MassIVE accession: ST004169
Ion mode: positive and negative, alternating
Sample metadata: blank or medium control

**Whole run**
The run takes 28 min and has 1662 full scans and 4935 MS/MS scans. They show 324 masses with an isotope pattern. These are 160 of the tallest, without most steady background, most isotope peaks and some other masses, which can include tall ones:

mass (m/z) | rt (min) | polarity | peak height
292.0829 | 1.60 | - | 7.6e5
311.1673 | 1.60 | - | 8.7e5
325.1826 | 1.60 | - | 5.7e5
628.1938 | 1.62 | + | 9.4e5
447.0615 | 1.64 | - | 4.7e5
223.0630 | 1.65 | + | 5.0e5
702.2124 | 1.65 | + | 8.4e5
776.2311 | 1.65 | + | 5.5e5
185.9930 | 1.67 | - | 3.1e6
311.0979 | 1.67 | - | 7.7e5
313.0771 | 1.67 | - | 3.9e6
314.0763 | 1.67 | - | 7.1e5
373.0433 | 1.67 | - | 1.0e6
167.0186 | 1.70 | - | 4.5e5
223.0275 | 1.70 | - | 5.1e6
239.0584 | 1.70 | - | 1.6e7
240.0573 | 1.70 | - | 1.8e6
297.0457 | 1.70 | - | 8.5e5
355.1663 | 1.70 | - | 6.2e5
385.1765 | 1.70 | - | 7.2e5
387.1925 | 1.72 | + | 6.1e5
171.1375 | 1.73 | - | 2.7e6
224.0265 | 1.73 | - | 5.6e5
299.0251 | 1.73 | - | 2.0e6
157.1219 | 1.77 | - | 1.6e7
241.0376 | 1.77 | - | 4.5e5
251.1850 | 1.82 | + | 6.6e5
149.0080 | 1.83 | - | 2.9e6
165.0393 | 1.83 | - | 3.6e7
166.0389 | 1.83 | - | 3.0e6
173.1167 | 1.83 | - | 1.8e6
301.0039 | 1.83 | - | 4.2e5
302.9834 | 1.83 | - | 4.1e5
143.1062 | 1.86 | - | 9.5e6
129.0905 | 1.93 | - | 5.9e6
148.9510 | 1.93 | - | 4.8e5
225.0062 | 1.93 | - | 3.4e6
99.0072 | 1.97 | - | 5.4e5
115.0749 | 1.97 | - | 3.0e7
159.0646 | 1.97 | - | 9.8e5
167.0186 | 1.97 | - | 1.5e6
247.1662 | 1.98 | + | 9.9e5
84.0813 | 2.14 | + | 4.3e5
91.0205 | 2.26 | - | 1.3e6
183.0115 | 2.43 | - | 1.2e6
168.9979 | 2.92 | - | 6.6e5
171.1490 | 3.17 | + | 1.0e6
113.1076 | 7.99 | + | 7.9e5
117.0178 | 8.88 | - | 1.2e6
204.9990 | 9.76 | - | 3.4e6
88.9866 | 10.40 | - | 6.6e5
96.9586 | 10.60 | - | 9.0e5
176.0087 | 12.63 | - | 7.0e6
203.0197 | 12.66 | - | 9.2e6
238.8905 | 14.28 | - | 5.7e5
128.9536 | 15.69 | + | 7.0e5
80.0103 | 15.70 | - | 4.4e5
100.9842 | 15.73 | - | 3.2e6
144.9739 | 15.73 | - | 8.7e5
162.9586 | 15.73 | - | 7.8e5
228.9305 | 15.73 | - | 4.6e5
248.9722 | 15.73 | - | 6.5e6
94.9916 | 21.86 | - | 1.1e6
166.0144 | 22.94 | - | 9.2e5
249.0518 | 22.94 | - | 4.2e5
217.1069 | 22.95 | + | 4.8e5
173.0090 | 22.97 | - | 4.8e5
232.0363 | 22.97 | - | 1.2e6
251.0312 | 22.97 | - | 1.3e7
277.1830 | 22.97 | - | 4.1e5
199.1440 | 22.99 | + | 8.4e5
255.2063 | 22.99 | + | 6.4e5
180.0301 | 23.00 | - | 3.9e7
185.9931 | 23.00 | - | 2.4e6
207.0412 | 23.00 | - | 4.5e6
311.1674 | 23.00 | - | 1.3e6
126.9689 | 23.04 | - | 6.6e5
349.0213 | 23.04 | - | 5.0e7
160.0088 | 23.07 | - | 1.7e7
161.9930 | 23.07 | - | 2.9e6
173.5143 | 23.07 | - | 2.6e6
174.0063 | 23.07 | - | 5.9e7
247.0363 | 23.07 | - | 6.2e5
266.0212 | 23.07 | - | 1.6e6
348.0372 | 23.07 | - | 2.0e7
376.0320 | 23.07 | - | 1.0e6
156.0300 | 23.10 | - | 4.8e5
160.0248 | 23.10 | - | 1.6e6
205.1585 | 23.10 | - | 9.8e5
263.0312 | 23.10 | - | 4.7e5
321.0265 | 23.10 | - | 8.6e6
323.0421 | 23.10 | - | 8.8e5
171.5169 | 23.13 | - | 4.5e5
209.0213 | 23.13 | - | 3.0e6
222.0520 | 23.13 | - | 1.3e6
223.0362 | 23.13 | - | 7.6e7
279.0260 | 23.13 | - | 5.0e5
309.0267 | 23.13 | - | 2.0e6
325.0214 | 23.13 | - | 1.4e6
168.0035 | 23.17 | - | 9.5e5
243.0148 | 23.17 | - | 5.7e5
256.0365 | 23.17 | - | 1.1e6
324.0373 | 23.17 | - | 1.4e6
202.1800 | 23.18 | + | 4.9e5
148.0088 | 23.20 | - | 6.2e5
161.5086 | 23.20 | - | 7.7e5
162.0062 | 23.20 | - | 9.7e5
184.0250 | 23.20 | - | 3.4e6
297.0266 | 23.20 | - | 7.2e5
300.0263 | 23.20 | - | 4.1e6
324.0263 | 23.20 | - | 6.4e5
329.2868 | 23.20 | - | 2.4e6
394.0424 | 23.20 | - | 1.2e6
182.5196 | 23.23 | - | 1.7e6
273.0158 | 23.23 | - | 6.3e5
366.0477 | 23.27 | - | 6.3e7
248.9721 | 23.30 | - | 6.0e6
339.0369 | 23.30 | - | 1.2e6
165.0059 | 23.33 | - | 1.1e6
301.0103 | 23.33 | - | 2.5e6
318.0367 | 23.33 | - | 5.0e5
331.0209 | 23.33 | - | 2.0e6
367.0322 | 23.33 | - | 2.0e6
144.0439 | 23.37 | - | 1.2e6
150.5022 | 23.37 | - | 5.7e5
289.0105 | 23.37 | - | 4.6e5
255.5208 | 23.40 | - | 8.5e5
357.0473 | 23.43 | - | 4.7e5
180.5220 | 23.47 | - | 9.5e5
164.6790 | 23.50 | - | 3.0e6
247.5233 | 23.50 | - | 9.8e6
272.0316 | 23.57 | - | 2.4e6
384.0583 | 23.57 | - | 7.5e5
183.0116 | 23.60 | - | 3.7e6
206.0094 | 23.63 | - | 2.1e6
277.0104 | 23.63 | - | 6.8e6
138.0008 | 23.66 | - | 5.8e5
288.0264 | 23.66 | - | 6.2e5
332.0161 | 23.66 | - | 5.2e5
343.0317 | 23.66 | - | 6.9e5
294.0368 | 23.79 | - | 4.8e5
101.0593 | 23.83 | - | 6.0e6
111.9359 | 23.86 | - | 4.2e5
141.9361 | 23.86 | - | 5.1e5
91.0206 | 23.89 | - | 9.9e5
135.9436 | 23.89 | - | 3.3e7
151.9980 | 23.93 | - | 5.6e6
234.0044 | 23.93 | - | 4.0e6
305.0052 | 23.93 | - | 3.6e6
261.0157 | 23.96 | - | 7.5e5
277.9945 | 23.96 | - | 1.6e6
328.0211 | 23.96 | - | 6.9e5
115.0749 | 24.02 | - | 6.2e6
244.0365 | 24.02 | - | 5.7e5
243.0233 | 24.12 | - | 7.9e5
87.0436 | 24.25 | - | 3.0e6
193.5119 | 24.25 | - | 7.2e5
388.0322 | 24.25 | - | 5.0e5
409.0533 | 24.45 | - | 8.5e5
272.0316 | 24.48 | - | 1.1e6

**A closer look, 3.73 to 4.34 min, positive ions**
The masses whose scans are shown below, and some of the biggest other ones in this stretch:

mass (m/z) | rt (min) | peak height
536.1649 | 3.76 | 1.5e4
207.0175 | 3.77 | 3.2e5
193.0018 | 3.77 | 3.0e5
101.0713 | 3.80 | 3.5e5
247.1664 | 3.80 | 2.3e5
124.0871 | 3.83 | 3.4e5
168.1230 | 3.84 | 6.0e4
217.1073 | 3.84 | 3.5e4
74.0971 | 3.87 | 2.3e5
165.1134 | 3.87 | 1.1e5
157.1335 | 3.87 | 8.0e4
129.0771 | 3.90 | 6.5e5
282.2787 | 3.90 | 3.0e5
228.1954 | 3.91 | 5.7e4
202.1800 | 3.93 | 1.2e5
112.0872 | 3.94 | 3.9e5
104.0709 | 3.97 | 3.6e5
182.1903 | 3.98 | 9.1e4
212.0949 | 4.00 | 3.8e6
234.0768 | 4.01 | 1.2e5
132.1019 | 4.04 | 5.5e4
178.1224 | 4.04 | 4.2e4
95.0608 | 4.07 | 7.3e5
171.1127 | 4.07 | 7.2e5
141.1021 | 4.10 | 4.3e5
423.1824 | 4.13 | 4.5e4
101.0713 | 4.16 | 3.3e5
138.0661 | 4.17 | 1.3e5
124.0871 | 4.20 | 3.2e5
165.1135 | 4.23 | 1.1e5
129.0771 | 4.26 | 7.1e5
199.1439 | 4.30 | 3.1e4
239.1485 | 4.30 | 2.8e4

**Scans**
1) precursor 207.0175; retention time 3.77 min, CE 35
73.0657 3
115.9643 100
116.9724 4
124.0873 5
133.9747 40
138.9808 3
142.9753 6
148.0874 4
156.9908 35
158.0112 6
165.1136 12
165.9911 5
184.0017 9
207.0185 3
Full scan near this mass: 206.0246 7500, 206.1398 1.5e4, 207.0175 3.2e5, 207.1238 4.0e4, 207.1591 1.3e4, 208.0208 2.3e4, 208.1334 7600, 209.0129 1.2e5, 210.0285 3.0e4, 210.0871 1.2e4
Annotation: Likely inorganic or metal-containing ion.

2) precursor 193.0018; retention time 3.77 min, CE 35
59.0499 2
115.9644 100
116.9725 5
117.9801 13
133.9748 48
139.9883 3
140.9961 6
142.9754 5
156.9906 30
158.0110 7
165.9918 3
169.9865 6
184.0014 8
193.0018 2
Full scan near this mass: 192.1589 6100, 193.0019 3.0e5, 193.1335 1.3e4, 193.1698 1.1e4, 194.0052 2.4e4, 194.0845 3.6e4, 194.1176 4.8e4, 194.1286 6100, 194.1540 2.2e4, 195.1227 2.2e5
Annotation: Likely inorganic or metal-containing ion.

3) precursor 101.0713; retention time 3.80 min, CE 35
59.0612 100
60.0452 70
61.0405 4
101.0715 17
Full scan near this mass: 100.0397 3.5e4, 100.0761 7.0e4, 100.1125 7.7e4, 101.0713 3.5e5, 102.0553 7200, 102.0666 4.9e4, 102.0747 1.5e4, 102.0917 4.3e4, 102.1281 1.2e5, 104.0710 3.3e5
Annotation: Assigned ions: 60.0452 C2H6NO+, 59.0612 C2H7N2+. Tentative composition C4H9N2O+.

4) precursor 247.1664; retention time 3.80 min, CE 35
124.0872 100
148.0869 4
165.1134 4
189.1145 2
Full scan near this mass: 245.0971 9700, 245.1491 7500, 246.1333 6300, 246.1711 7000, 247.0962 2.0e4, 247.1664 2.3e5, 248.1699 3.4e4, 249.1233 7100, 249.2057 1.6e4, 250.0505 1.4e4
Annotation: Tentative composition C12H19N6+. A better scan would help confirm this.

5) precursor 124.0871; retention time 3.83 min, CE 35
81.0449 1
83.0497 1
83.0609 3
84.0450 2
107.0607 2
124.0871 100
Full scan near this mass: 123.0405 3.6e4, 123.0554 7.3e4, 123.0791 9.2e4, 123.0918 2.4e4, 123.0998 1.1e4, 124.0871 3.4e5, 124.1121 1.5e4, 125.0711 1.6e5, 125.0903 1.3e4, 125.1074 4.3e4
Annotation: Peaks explained: 107.0607 C6H7N2+, 83.0609 C4H7N2+. Ion formula C6H10N3+; adduct and structure open. Likely class: Diazines.

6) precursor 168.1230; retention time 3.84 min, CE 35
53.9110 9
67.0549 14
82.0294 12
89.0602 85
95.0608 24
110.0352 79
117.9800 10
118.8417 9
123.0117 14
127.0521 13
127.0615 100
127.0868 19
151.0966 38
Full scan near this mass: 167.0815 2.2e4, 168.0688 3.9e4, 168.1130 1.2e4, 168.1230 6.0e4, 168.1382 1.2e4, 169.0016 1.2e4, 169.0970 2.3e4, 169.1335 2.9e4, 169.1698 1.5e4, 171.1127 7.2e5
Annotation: Peaks explained: 151.0966 C6H15O4+, 89.0602 C4H9O2+. Likely formula C6H14O4 ([M+NH4]+, ion C6H18NO4+). The spectrum may be mixed.

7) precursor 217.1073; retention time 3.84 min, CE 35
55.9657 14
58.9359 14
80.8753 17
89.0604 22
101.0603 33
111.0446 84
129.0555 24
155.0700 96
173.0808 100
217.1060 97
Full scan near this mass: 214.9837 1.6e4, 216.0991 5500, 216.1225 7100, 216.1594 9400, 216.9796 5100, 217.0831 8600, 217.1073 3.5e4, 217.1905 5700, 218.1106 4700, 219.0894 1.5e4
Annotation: Assigned ions: 173.0808 C8H13O4+, 155.0700 C8H11O3+. Tentatively Lactone G (AA-DEG), O=C1CCCCC(=O)OCCOCCO1 (C10H16O5, [M+H]+).
Ranked candidates for C10H16O5 [M+H]+: Lactone G (AA-DEG), O=C1CCCCC(=O)OCCOCCO1 0.60; none of these 0.40

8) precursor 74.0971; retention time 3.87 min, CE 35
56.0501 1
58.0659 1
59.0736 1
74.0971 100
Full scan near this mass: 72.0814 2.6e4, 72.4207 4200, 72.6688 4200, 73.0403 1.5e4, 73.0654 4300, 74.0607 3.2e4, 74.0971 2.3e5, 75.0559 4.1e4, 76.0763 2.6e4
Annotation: Ion formula C4H12N+; adduct and structure open. Likely class: Organonitrogen compounds.

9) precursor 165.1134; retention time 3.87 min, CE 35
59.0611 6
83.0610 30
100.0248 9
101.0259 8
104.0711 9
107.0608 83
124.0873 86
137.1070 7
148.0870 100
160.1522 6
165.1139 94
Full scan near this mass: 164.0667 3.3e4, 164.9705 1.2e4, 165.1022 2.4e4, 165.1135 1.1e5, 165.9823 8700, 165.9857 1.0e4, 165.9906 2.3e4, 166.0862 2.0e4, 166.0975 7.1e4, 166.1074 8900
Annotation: Fragments: 148.0870 C8H10N3+, 124.0873 C6H10N3+, 107.0608 C6H7N2+, 83.0610 C4H7N2+, 59.0611 C2H7N2+. Ion formula C8H13N4+; adduct and structure open.

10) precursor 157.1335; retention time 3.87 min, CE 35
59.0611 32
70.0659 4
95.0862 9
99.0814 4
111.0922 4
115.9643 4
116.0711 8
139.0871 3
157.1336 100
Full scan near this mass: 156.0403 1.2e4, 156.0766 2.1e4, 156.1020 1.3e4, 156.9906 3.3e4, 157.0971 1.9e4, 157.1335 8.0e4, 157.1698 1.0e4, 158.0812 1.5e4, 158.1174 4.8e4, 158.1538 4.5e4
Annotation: Assigned product ions: 99.0814 C6H11O+, 95.0862 C7H11+, 59.0611 C2H7N2+. Likely formula C8H16N2O ([M+H]+, ion C8H17N2O+).

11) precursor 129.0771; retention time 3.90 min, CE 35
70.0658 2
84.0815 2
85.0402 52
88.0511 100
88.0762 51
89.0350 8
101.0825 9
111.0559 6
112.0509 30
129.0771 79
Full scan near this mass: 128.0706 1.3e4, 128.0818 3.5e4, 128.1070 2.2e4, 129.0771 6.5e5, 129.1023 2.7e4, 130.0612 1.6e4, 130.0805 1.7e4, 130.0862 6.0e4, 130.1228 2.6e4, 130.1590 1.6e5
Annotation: Assigned product ions: 112.0509 C4H6N3O+, 85.0402 C3H5N2O+. Ion formula C4H9N4O+; adduct and structure open. Likely class: Carboxylic acids and derivatives.

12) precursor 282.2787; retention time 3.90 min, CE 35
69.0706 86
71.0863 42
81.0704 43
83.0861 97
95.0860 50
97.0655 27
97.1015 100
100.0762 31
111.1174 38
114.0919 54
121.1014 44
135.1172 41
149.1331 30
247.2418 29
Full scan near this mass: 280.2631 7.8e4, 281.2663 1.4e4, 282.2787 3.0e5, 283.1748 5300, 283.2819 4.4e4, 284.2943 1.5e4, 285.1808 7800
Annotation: Tentative composition C18H36NO+. A better scan would help confirm this.

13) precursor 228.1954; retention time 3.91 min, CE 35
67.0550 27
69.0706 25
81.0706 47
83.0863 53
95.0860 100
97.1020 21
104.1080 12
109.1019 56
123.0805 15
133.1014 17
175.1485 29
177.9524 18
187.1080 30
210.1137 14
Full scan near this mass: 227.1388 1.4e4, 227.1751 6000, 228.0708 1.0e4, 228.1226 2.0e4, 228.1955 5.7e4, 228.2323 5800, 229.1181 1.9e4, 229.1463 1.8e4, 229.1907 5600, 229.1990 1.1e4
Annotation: Assigned ions: 109.1019 C8H13+, 95.0860 C7H11+, 83.0863 C6H11+, 81.0706 C6H9+. Likely formula C13H25NO2 ([M+H]+, ion C13H26NO2+).

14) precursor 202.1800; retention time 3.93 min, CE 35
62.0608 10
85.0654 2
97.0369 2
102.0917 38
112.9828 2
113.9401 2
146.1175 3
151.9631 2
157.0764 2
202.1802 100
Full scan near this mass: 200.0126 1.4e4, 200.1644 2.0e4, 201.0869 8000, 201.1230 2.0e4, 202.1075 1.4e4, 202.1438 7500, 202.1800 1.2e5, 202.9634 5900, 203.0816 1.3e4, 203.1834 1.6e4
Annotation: Assigned product ions: 146.1175 C7H16NO2+, 102.0917 C5H12NO+, 62.0608 C2H8NO+. [M+H]+ of C11H23NO2; a weak lead is 4-Hydroxy-1-(2-hydroxyethyl)-2,2,6,6-tetramethylpiperidine, CC1(C)CC(O)CC(C)(C)N1CCO or something close to it. Likely class: Piperidines.
Ranked candidates for C11H23NO2 [M+H]+: 4-Hydroxy-1-(2-hydroxyethyl)-2,2,6,6-tetramethylpiperidine, CC1(C)CC(O)CC(C)(C)N1CCO 0.39; 1-(2-hydroxyethyl)-2,2,5,6-tetramethylpiperidin-4-ol, CC1C(O)CC(C)(C)N(CCO)C1C 0.04; 1-(2-hydroxyethyl)-2,2,5,5-tetramethylpiperidin-4-ol, CC1(C)CN(CCO)C(C)(C)CC1O 0.04; none of these 0.53

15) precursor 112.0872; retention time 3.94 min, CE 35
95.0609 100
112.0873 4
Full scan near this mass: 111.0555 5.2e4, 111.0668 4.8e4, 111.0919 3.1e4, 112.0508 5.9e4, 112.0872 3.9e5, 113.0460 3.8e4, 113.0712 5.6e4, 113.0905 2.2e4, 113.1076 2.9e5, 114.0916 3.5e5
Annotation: Tentative composition C5H10N3+. Another ion of the same compound would help confirm this.

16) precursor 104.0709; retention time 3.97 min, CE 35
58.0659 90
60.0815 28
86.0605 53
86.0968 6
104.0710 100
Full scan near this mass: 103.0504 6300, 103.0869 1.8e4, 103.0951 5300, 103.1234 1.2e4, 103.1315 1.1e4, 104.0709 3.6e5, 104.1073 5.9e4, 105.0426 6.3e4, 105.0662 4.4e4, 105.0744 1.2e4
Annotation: Likely formula C4H9NO2 ([M+H]+, ion C4H10NO2+).

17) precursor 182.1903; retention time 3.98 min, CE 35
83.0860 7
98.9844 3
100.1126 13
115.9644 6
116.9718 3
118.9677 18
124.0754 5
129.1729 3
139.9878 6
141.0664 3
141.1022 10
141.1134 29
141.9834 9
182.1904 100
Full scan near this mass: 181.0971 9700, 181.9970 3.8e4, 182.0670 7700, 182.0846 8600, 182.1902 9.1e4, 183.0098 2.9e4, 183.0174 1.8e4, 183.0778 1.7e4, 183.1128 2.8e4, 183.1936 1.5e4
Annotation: Assigned product ions: 100.1126 C6H14N+, 83.0860 C6H11+. Tentative composition C12H24N+.

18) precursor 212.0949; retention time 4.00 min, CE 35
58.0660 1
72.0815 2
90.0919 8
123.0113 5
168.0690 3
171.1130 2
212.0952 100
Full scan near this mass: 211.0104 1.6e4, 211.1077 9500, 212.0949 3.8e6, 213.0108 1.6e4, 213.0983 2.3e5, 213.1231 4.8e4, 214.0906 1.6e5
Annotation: Fragments: 168.0690 C5H14NO3S+, 123.0113 C3H7O3S+, 90.0919 C4H12NO+, 72.0815 C4H10N+. Ion formula C7H18NO4S+; adduct and structure open. Likely class: Organic sulfonic acids and derivatives.

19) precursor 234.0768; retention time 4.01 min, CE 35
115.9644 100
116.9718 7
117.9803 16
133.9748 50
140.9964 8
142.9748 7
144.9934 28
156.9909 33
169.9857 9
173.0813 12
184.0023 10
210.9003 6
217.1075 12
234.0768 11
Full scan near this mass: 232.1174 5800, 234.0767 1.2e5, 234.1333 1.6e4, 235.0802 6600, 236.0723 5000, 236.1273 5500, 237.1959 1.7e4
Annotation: Ion formula C7H17NNaO4S+; adduct and structure open. Another ion of the same compound would help confirm this. Much of the strong signal is not assigned to this ion.

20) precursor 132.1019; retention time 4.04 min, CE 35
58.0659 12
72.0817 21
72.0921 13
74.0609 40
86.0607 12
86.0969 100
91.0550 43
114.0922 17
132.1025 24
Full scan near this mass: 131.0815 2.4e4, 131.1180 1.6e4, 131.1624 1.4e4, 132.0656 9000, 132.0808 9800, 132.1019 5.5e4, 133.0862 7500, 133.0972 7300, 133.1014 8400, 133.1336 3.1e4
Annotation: Likely formula C6H13NO2 ([M+H]+, ion C6H14NO2+).
Ranked candidates for C6H13NO2 [M+H]+: Norleucine, CCCCC(N)C(=O)O 0.13; none of these 0.87

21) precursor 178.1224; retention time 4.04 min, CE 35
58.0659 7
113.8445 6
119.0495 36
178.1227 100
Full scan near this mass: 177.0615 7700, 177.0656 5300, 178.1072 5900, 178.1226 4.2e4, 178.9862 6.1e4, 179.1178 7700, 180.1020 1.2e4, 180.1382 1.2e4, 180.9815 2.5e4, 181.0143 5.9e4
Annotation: Assigned ions: 119.0495 C8H7O+, 58.0659 C3H8N+. Likely formula C11H15NO ([M+H]+, ion C11H16NO+).

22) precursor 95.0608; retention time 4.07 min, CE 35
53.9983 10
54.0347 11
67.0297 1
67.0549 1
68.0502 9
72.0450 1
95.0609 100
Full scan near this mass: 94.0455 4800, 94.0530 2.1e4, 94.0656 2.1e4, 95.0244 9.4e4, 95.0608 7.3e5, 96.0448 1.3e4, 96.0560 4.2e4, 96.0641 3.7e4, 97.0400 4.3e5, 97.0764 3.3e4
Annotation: Fragment formulas: 68.0502 C4H6N+, 67.0297 C3H3N2+, 54.0347 C3H4N+. Ion formula C5H7N2+; adduct and structure open.

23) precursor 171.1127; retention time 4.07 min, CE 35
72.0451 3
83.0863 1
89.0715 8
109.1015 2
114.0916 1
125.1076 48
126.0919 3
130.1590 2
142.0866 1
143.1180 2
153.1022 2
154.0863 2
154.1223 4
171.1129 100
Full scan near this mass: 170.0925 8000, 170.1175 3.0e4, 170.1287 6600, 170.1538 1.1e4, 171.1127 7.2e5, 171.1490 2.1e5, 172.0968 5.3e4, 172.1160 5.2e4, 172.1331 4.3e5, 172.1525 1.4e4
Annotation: Fragments: 143.1180 C7H15N2O+, 126.0919 C7H12NO+, 125.1076 C7H13N2+, 89.0715 C3H9N2O+, 72.0451 C3H6NO+. Ion formula C8H15N2O2+; adduct and structure open.
Ranked candidates for C8H14N2O2 [M+H]+: 2-methyl-5-propan-2-yl-2,5-dihydropyrazine-3,6-diol, CC1N=C(O)C(C(C)C)N=C1O 0.10; 1,5-diazecane-2,6-dione, O=C1CCCCNC(=O)CCN1 0.05; none of these 0.85

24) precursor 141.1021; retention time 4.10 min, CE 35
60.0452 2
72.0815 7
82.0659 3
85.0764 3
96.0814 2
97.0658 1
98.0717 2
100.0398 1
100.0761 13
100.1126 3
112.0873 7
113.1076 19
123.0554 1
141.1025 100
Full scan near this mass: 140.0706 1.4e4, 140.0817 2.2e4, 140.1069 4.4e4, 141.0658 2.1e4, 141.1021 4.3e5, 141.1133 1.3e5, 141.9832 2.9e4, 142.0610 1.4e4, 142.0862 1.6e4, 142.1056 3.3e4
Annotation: Assigned product ions: 113.1076 C6H13N2+, 100.0761 C5H10NO+, 85.0764 C4H9N2+, 82.0659 C5H8N+, 72.0815 C4H10N+, 60.0452 C2H6NO+. Ion formula C7H13N2O+; adduct and structure open.

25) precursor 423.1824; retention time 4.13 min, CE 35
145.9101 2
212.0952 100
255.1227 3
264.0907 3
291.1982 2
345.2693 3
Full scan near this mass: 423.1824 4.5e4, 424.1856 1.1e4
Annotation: Tentative composition C14H35N2O8S2+. Another ion of the same compound would help confirm this.

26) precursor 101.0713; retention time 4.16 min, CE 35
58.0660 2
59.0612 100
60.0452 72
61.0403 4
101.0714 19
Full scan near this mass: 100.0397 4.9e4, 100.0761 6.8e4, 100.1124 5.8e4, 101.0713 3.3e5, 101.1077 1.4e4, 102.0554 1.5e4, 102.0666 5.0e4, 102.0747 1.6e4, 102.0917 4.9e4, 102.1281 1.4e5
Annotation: Assigned ions: 60.0452 C2H6NO+, 59.0612 C2H7N2+. Ion formula C4H9N2O+; adduct and structure open.

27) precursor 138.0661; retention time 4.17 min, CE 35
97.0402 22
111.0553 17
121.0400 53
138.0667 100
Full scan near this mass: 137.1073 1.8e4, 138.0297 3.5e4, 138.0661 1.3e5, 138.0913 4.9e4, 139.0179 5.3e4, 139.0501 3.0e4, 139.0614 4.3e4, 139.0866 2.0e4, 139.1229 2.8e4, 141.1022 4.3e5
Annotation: Assigned product ions: 121.0400 C6H5N2O+, 111.0553 C5H7N2O+, 97.0402 C4H5N2O+. Ion formula C6H8N3O+; adduct and structure open.

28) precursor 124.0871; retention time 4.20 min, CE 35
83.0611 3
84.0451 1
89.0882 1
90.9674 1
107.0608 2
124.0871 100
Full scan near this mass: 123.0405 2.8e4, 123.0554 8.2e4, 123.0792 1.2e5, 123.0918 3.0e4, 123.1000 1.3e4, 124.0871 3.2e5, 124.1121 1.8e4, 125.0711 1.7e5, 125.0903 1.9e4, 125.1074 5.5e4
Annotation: Fragment formulas: 107.0608 C6H7N2+, 83.0611 C4H7N2+. Ion formula C6H10N3+; adduct and structure open. Likely class: Diazines.

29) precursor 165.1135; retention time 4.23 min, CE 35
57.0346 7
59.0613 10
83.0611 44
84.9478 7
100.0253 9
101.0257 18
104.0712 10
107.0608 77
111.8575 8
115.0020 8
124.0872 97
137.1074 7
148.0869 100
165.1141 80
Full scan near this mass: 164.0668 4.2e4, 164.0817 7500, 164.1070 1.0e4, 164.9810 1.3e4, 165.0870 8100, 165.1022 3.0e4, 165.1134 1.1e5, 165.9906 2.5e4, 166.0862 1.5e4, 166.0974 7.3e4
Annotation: Peaks explained: 148.0869 C8H10N3+, 124.0872 C6H10N3+. Ion formula C8H13N4+; adduct and structure open.

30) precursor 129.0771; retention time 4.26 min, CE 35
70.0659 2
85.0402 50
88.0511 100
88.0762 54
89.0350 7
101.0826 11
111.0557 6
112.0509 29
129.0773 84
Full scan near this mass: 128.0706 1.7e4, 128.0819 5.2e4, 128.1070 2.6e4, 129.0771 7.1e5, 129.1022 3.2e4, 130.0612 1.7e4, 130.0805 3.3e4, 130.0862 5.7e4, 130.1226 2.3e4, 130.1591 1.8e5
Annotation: Fragments: 112.0509 C4H6N3O+, 85.0402 C3H5N2O+. Ion formula C4H9N4O+; adduct and structure open. Likely class: Carboxylic acids and derivatives.

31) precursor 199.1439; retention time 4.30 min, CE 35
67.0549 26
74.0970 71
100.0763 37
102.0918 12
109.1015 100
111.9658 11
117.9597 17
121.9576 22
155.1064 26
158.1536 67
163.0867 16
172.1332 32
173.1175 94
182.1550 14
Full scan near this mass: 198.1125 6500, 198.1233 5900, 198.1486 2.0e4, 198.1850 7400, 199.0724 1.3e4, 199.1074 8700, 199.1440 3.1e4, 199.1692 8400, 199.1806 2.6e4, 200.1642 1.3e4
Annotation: Fragments: 109.1015 C8H13+, 100.0763 C5H10NO+, 74.0970 C4H12N+. Ion formula C10H19N2O2+; adduct and structure open.

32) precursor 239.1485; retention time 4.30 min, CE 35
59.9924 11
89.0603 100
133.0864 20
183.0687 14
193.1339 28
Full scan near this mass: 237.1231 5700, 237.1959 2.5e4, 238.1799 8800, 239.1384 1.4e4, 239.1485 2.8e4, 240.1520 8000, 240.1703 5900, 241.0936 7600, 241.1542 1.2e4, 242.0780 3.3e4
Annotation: Fragment formulas: 133.0864 C6H13O3+, 89.0603 C4H9O2+. Tentatively pentaethylene glycol, OCCOCCOCCOCCOCCO (C10H22O6, [M+H]+).
Ranked candidates for C10H22O6 [M+H]+: pentaethylene glycol, OCCOCCOCCOCCOCCO 0.59; none of these 0.41

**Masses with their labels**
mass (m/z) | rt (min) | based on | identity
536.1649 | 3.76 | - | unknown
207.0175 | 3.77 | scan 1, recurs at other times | probably an inorganic or metal-containing ion (perhaps background, or a peak's tail)
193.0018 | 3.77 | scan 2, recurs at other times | probably an inorganic or metal-containing ion (perhaps background, or a peak's tail)
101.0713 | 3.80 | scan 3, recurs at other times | tentatively C4H9N2O+ (perhaps background, or a peak's tail)
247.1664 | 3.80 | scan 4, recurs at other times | tentatively C12H19N6+ (perhaps background, or a peak's tail)
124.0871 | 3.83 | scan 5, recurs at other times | C6H10N3+ (perhaps background, or a peak's tail)
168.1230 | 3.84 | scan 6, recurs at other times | probably C6H14O4 [M+NH4]+ (the spectrum may be mixed) (perhaps background, or a peak's tail)
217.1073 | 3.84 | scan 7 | tentatively Lactone G (AA-DEG), C10H16O5 [M+H]+, usually a lab contaminant
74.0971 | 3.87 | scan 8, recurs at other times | C4H12N+ (perhaps background, or a peak's tail)
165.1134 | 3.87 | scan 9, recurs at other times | C8H13N4+ (perhaps background, or a peak's tail)
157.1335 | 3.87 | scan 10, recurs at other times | probably C8H16N2O [M+H]+ (perhaps background, or a peak's tail)
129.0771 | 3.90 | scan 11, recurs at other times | C4H9N4O+ (perhaps background, or a peak's tail)
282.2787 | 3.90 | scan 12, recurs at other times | tentatively C18H36NO+ (perhaps background, or a peak's tail)
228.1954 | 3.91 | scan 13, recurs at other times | probably C13H25NO2 [M+H]+ (perhaps background, or a peak's tail)
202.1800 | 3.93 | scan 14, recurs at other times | tentatively 4-Hydroxy-1-(2-hydroxyethyl)-2,2,6,6-tetramethylpiperidine or an isomer, C11H23NO2 [M+H]+, usually a lab contaminant (perhaps background, or a peak's tail)
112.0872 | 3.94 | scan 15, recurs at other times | tentatively C5H10N3+ (perhaps background, or a peak's tail)
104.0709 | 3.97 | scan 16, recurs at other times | probably C4H9NO2 [M+H]+ (perhaps background, or a peak's tail)
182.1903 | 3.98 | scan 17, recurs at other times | tentatively C12H24N+ (perhaps background, or a peak's tail)
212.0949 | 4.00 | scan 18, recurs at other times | C7H18NO4S+ (perhaps background, or a peak's tail)
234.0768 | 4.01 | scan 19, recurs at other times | probably C7H17NNaO4S+ (the spectrum may be mixed) (perhaps background, or a peak's tail)
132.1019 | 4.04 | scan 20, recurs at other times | probably C6H13NO2 [M+H]+ (perhaps background, or a peak's tail)
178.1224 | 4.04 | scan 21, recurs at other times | probably C11H15NO [M+H]+ (perhaps background, or a peak's tail)
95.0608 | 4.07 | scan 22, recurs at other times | C5H7N2+ (perhaps background, or a peak's tail)
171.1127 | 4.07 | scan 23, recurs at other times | C8H15N2O2+ (perhaps background, or a peak's tail)
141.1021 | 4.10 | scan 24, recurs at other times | C7H13N2O+ (perhaps background, or a peak's tail)
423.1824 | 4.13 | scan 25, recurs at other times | tentatively C14H35N2O8S2+ (perhaps background, or a peak's tail)
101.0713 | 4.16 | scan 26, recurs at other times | C4H9N2O+ (perhaps background, or a peak's tail)
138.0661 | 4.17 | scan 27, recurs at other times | C6H8N3O+ (perhaps background, or a peak's tail)
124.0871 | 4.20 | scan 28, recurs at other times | C6H10N3+ (perhaps background, or a peak's tail)
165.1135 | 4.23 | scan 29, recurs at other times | C8H13N4+ (perhaps background, or a peak's tail)
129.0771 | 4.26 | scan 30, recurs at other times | C4H9N4O+ (perhaps background, or a peak's tail)
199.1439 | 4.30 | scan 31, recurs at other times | C10H19N2O2+ (perhaps background, or a peak's tail)
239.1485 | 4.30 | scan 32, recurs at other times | tentatively pentaethylene glycol, C10H22O6 [M+H]+, usually a lab contaminant (perhaps background, or a peak's tail)